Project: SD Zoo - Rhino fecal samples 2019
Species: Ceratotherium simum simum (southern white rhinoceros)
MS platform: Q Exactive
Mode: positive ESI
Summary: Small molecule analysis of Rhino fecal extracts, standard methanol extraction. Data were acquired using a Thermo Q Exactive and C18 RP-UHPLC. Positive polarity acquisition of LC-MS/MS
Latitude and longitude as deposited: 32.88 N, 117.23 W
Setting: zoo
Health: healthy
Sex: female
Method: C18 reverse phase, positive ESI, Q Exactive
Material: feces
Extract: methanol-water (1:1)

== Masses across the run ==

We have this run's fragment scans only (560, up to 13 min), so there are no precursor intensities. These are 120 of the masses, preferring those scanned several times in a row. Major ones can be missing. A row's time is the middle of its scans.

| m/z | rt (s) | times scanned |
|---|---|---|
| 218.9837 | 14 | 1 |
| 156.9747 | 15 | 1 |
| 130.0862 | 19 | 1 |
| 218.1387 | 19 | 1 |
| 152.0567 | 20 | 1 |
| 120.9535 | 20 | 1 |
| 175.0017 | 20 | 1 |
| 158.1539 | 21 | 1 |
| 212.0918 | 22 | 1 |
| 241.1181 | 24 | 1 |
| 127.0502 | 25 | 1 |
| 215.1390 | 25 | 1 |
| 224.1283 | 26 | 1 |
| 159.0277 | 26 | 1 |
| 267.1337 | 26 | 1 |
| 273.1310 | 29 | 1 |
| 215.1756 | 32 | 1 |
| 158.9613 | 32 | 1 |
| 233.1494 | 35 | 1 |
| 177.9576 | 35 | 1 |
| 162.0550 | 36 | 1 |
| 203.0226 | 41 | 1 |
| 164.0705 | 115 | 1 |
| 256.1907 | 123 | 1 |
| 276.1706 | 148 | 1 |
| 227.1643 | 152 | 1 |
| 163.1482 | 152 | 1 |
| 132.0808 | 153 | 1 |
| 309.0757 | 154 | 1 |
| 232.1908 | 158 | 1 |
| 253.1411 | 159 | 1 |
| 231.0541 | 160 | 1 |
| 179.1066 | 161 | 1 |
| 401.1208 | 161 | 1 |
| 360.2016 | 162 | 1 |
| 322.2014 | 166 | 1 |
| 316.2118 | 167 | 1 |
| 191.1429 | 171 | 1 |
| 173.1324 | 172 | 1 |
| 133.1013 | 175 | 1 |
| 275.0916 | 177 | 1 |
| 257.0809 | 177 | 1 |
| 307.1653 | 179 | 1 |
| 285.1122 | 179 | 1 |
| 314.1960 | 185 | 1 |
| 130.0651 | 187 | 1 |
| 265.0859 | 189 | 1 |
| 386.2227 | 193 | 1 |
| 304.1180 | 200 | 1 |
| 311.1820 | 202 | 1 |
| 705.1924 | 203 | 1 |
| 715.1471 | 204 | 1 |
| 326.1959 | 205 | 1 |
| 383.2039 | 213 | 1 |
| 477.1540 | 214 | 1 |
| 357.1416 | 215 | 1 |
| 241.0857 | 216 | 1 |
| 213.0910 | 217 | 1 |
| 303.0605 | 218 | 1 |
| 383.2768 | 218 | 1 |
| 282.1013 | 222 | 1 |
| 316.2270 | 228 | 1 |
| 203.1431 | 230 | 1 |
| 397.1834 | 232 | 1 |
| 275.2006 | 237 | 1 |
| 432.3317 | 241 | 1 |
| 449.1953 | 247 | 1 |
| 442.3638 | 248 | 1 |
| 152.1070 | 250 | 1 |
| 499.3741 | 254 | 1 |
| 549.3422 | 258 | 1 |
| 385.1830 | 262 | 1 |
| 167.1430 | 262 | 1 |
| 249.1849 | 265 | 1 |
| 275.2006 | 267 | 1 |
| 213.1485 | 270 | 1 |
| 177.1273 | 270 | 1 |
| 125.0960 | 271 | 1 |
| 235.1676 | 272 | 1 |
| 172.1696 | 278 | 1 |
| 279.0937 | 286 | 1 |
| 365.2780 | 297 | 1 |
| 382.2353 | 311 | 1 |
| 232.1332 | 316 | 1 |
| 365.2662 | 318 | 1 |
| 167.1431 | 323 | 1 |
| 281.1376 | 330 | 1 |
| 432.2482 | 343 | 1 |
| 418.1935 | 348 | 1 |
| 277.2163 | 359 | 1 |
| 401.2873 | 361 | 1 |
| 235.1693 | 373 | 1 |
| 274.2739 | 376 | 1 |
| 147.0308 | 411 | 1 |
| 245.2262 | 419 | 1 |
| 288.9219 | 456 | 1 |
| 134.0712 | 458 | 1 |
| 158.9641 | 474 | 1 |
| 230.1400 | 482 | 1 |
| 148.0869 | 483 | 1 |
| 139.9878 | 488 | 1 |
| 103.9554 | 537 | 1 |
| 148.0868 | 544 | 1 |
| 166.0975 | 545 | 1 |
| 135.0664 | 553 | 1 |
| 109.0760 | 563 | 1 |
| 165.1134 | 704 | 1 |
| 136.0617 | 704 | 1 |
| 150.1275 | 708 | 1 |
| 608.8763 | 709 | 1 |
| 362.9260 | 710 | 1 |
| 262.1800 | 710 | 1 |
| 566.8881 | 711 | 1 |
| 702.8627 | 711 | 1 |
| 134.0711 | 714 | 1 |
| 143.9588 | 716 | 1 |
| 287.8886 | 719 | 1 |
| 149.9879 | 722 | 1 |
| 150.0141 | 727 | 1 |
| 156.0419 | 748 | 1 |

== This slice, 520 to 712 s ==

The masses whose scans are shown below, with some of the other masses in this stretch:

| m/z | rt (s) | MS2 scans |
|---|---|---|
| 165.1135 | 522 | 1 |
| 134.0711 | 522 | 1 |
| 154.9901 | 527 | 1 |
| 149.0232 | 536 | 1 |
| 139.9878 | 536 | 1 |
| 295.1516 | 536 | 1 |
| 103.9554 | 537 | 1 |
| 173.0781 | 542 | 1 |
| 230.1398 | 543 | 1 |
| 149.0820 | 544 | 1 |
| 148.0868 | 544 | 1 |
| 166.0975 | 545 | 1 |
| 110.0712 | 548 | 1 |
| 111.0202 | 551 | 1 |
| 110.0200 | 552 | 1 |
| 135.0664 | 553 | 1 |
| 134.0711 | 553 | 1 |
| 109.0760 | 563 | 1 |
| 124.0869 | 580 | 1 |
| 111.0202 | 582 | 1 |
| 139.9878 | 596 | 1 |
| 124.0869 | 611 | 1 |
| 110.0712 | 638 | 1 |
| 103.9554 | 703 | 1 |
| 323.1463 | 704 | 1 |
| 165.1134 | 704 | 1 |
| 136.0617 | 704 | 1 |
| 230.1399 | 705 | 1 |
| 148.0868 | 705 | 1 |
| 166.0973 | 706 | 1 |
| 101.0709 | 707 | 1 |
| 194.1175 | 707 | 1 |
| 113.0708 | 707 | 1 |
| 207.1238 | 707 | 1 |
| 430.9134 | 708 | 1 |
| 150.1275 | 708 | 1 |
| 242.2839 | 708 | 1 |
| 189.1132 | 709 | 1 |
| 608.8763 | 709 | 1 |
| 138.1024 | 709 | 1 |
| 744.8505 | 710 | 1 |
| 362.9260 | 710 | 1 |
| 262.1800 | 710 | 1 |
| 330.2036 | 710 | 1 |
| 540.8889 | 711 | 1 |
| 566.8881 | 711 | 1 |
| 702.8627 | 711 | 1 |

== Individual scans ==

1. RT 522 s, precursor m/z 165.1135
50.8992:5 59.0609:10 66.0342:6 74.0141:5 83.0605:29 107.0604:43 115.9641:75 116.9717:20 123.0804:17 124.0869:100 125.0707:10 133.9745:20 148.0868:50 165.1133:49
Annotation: Tentative composition C8H13N4+. Estimated probability 0.88.
Assigned peaks: 165.1133: C8H13N4+ precursor; 148.0868: C8H10N3+; 124.0869: C6H10N3+; 107.0604: C6H7N2+; 83.0605: C4H7N2+; 66.0342: C4H4N+; 59.0609: C2H7N2+

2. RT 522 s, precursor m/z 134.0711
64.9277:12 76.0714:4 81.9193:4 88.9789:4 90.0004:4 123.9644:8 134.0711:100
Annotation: Ion formula C7H8N3+; adduct and structure open. A better scan would help confirm this.

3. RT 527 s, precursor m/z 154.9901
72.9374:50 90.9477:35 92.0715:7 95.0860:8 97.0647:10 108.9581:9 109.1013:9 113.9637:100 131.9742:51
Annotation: Reads as inorganic or metal-containing ion. Estimated probability 0.80.

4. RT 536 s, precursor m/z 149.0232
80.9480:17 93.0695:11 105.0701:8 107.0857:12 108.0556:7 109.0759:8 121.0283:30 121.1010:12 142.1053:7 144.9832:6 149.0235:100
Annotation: Tentative composition C8H5O3+.

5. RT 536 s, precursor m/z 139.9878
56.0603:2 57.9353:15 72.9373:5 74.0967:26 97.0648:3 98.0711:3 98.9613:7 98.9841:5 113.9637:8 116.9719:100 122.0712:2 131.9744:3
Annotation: Reads as inorganic or metal-containing ion. Estimated probability 0.80.

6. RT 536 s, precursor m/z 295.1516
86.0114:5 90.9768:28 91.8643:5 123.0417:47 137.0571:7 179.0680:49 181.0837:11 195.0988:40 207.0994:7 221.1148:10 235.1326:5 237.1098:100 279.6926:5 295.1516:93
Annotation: Likely formula C14H24O5 ([M+Na]+, ion C14H24NaO5+). Estimated probability 0.82.
Structure candidates for C14H24O5 [M+Na]+, most likely first: 0.10 CC(CC1COC(C)(C)O1)C1OC(C)(C)OC1C=O; 0.05 CC=CC1OC(C)(C)OC1C(O)C1COC(C)(C)O1; 0.85 none of these
Assigned peaks: 295.1516: C14H24NaO5+ precursor; 237.1098: C11H18NaO4+; 235.1326: C14H19O3+; 221.1148: C11H18NaO3+; 207.0994: C10H16NaO3+; 195.0988: C9H16NaO3+; 181.0837: C8H14NaO3+; 179.0680: C8H12NaO3+; 137.0571: C6H10NaO2+; 123.0417: C5H8NaO2+

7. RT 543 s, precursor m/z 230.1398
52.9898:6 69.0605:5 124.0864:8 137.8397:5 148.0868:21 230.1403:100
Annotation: Tentative composition C12H16N5+. Estimated probability 0.62.
Assigned peaks: 230.1403: C12H16N5+ precursor; 148.0868: C8H10N3+; 124.0864: C6H10N3+

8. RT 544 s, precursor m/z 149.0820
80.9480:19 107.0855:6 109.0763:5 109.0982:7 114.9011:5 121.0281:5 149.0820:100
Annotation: Ion formula C7H9N4+; adduct and structure open. A better scan would help confirm this.

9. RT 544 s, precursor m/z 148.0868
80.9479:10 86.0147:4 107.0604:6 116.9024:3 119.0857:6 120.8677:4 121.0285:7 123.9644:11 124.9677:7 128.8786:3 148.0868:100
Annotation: Ion formula C8H10N3+; adduct and structure open. A better scan would help confirm this.

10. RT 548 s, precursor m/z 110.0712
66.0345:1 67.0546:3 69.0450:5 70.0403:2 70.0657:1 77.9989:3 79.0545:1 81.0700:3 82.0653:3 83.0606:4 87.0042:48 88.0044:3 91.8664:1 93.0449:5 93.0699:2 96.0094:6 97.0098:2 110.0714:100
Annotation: Likely formula C5H7N3 ([M+H]+, ion C5H8N3+).

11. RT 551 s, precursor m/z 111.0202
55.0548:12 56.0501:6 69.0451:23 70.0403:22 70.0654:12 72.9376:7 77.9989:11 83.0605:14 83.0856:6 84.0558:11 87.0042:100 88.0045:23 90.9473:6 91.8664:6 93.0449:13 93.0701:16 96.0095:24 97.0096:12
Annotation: Unassigned.

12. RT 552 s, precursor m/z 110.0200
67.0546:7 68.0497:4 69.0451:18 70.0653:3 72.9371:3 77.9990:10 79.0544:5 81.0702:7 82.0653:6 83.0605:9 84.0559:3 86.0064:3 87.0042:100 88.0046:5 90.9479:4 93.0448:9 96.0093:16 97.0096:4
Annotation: Unassigned.

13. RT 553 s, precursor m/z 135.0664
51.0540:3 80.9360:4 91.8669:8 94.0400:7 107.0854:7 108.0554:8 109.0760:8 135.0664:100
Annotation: Ion formula C6H7N4+; adduct and structure open.

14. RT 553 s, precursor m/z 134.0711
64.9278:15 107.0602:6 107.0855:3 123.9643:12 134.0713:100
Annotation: Ion formula C7H8N3+; adduct and structure open.

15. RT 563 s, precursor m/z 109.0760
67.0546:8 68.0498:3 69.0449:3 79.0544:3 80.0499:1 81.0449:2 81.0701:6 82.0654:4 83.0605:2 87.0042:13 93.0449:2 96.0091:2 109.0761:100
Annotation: Likely formula C6H8N2 ([M+H]+, ion C6H9N2+).

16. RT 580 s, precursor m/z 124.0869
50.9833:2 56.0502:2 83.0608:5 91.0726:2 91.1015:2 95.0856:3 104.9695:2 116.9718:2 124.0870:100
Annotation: Tentative composition C6H10N3+.

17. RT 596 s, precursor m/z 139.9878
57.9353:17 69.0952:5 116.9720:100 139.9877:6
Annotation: Reads as inorganic or metal-containing ion. A better scan would help confirm this. Estimated probability 0.78.

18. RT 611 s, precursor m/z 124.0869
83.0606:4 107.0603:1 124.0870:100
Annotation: Ion formula C6H10N3+; adduct and structure open. A better scan would help confirm this. Estimated probability 0.98.
Assigned peaks: 124.0870: C6H10N3+ precursor; 107.0603: C6H7N2+; 83.0606: C4H7N2+

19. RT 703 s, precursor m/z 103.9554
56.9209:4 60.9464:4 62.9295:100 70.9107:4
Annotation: Reads as inorganic or metal-containing ion. Estimated probability 0.65.

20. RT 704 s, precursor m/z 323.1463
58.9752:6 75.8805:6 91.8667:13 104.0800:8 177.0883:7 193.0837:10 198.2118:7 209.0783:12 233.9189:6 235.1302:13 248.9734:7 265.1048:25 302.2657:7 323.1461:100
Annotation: Tentative composition C15H24NaO6+. Estimated probability 0.81.
Assigned peaks: 323.1461: C15H24NaO6+ precursor; 265.1048: C12H18NaO5+; 235.1302: C12H20NaO3+; 209.0783: C9H14NaO4+; 193.0837: C9H14NaO3+; 177.0883: C9H14NaO2+

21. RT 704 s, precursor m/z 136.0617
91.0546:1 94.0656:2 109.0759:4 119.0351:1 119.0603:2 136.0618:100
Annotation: Ion formula C5H6N5+; adduct and structure open.

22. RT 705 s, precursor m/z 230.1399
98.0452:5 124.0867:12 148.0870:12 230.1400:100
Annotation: Tentative composition C12H16N5+. Estimated probability 0.83.
Assigned peaks: 230.1400: C12H16N5+ precursor; 148.0870: C8H10N3+; 124.0867: C6H10N3+

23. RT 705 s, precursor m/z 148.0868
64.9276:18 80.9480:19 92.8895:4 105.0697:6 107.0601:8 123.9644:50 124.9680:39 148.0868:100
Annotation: Tentative composition C8H10N3+. Some main peaks are unassigned, so the spectrum may be mixed.

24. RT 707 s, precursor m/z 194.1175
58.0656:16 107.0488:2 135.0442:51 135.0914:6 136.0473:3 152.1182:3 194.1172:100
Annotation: [M]+ of C11H16NO2; best candidate, uncertain: (4-carboxyphenyl)methyl-trimethylazanium, C[N+](C)(C)Cc1ccc(C(=O)O)cc1. Estimated probability 0.57.
Structure candidates for C11H16NO2 [M]+, most likely first: 0.57 (4-carboxyphenyl)methyl-trimethylazanium, C[N+](C)(C)Cc1ccc(C(=O)O)cc1; 0.06 (3-carboxyphenyl)methyl-trimethylazanium, C[N+](C)(C)Cc1cccc(C(=O)O)c1; 0.37 none of these
Assigned peaks: 194.1172: C11H16NO2+ precursor; 135.0442: C8H7O2+; 107.0488: C7H7O+; 58.0656: C3H8N+

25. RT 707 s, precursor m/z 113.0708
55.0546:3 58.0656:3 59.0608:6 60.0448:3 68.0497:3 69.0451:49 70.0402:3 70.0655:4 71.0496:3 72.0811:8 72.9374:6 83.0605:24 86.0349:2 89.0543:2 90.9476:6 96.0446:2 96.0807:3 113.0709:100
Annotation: Likely formula C5H8N2O ([M+H]+, ion C5H9N2O+). Estimated probability 0.88.
Structure candidates for C5H8N2O [M+H]+, most likely first: 0.17 OCCn1ccnc1; 0.83 none of these
Assigned peaks: 113.0709: C5H9N2O+ precursor; 96.0446: C5H6NO+; 83.0605: C4H7N2+; 70.0655: C4H8N+; 69.0451: C3H5N2+; 68.0497: C4H6N+; 60.0448: C2H6NO+; 59.0608: C2H7N2+; 58.0656: C3H8N+; 55.0546: C4H7+

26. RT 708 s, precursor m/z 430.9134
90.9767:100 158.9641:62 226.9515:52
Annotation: Reads as salt cluster ion. Estimated probability 0.84.

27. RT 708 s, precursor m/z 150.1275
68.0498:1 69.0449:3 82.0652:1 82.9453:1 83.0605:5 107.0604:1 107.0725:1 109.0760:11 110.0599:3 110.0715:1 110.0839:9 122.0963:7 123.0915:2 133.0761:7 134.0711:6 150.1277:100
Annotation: Ion formula C10H16N+; adduct and structure open.

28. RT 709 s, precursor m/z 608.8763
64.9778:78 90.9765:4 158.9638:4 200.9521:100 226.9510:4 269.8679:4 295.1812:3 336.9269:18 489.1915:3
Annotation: Reads as inorganic or metal-containing ion. Estimated probability 0.80.

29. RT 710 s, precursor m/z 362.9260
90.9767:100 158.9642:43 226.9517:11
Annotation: Reads as salt cluster ion. Estimated probability 0.94.

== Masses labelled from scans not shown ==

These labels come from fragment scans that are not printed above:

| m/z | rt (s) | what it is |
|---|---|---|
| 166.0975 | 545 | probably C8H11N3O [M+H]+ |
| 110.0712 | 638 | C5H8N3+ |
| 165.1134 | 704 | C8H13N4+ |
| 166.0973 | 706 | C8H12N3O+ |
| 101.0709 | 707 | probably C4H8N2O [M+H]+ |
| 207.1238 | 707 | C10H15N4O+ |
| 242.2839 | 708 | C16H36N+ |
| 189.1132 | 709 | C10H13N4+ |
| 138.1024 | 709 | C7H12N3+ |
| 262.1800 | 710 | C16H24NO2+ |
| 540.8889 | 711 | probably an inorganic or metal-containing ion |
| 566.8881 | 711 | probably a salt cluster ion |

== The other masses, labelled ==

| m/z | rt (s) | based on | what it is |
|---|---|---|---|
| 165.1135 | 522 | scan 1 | tentatively C8H13N4+ |
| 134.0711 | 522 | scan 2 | probably C7H8N3+ |
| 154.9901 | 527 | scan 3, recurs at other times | probably an inorganic or metal-containing ion (perhaps background, or a peak's tail) |
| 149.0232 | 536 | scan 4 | tentatively C8H5O3+ |
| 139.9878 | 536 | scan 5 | probably an inorganic or metal-containing ion |
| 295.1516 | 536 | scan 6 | probably C14H24O5 [M+Na]+ |
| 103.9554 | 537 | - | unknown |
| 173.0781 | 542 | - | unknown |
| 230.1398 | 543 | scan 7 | tentatively C12H16N5+ |
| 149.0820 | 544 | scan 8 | probably C7H9N4+ |
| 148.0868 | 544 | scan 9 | probably C8H10N3+ |
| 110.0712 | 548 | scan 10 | probably C5H7N3 [M+H]+ |
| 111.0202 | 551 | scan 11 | unknown |
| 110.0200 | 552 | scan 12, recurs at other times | unknown (perhaps background, or a peak's tail) |
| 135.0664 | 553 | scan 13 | probably C6H7N4+ |
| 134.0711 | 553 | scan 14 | probably C7H8N3+ |
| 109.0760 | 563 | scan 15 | probably C6H8N2 [M+H]+ |
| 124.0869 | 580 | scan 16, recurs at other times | tentatively C6H10N3+ (perhaps background, or a peak's tail) |
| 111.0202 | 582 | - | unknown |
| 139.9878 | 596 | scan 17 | probably an inorganic or metal-containing ion |
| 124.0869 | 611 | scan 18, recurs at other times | probably C6H10N3+ (perhaps background, or a peak's tail) |
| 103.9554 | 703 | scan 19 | probably an inorganic or metal-containing ion |
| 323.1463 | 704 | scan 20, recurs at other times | tentatively C15H24NaO6+ (perhaps background, or a peak's tail) |
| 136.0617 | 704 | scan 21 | probably C5H6N5+ |
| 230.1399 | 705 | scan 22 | tentatively C12H16N5+ |
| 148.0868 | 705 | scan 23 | tentatively C8H10N3+ (the spectrum may be mixed) |
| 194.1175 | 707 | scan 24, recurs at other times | tentatively (4-carboxyphenyl)methyl-trimethylazanium, C11H16NO2 [M]+, usually a lab contaminant (perhaps background, or a peak's tail) |
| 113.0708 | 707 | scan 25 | probably C5H8N2O [M+H]+ |
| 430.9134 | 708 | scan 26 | probably a salt cluster ion |
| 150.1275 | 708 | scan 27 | probably C10H16N+ |
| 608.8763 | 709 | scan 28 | probably an inorganic or metal-containing ion |
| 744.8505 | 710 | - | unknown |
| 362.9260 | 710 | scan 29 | probably a salt cluster ion |
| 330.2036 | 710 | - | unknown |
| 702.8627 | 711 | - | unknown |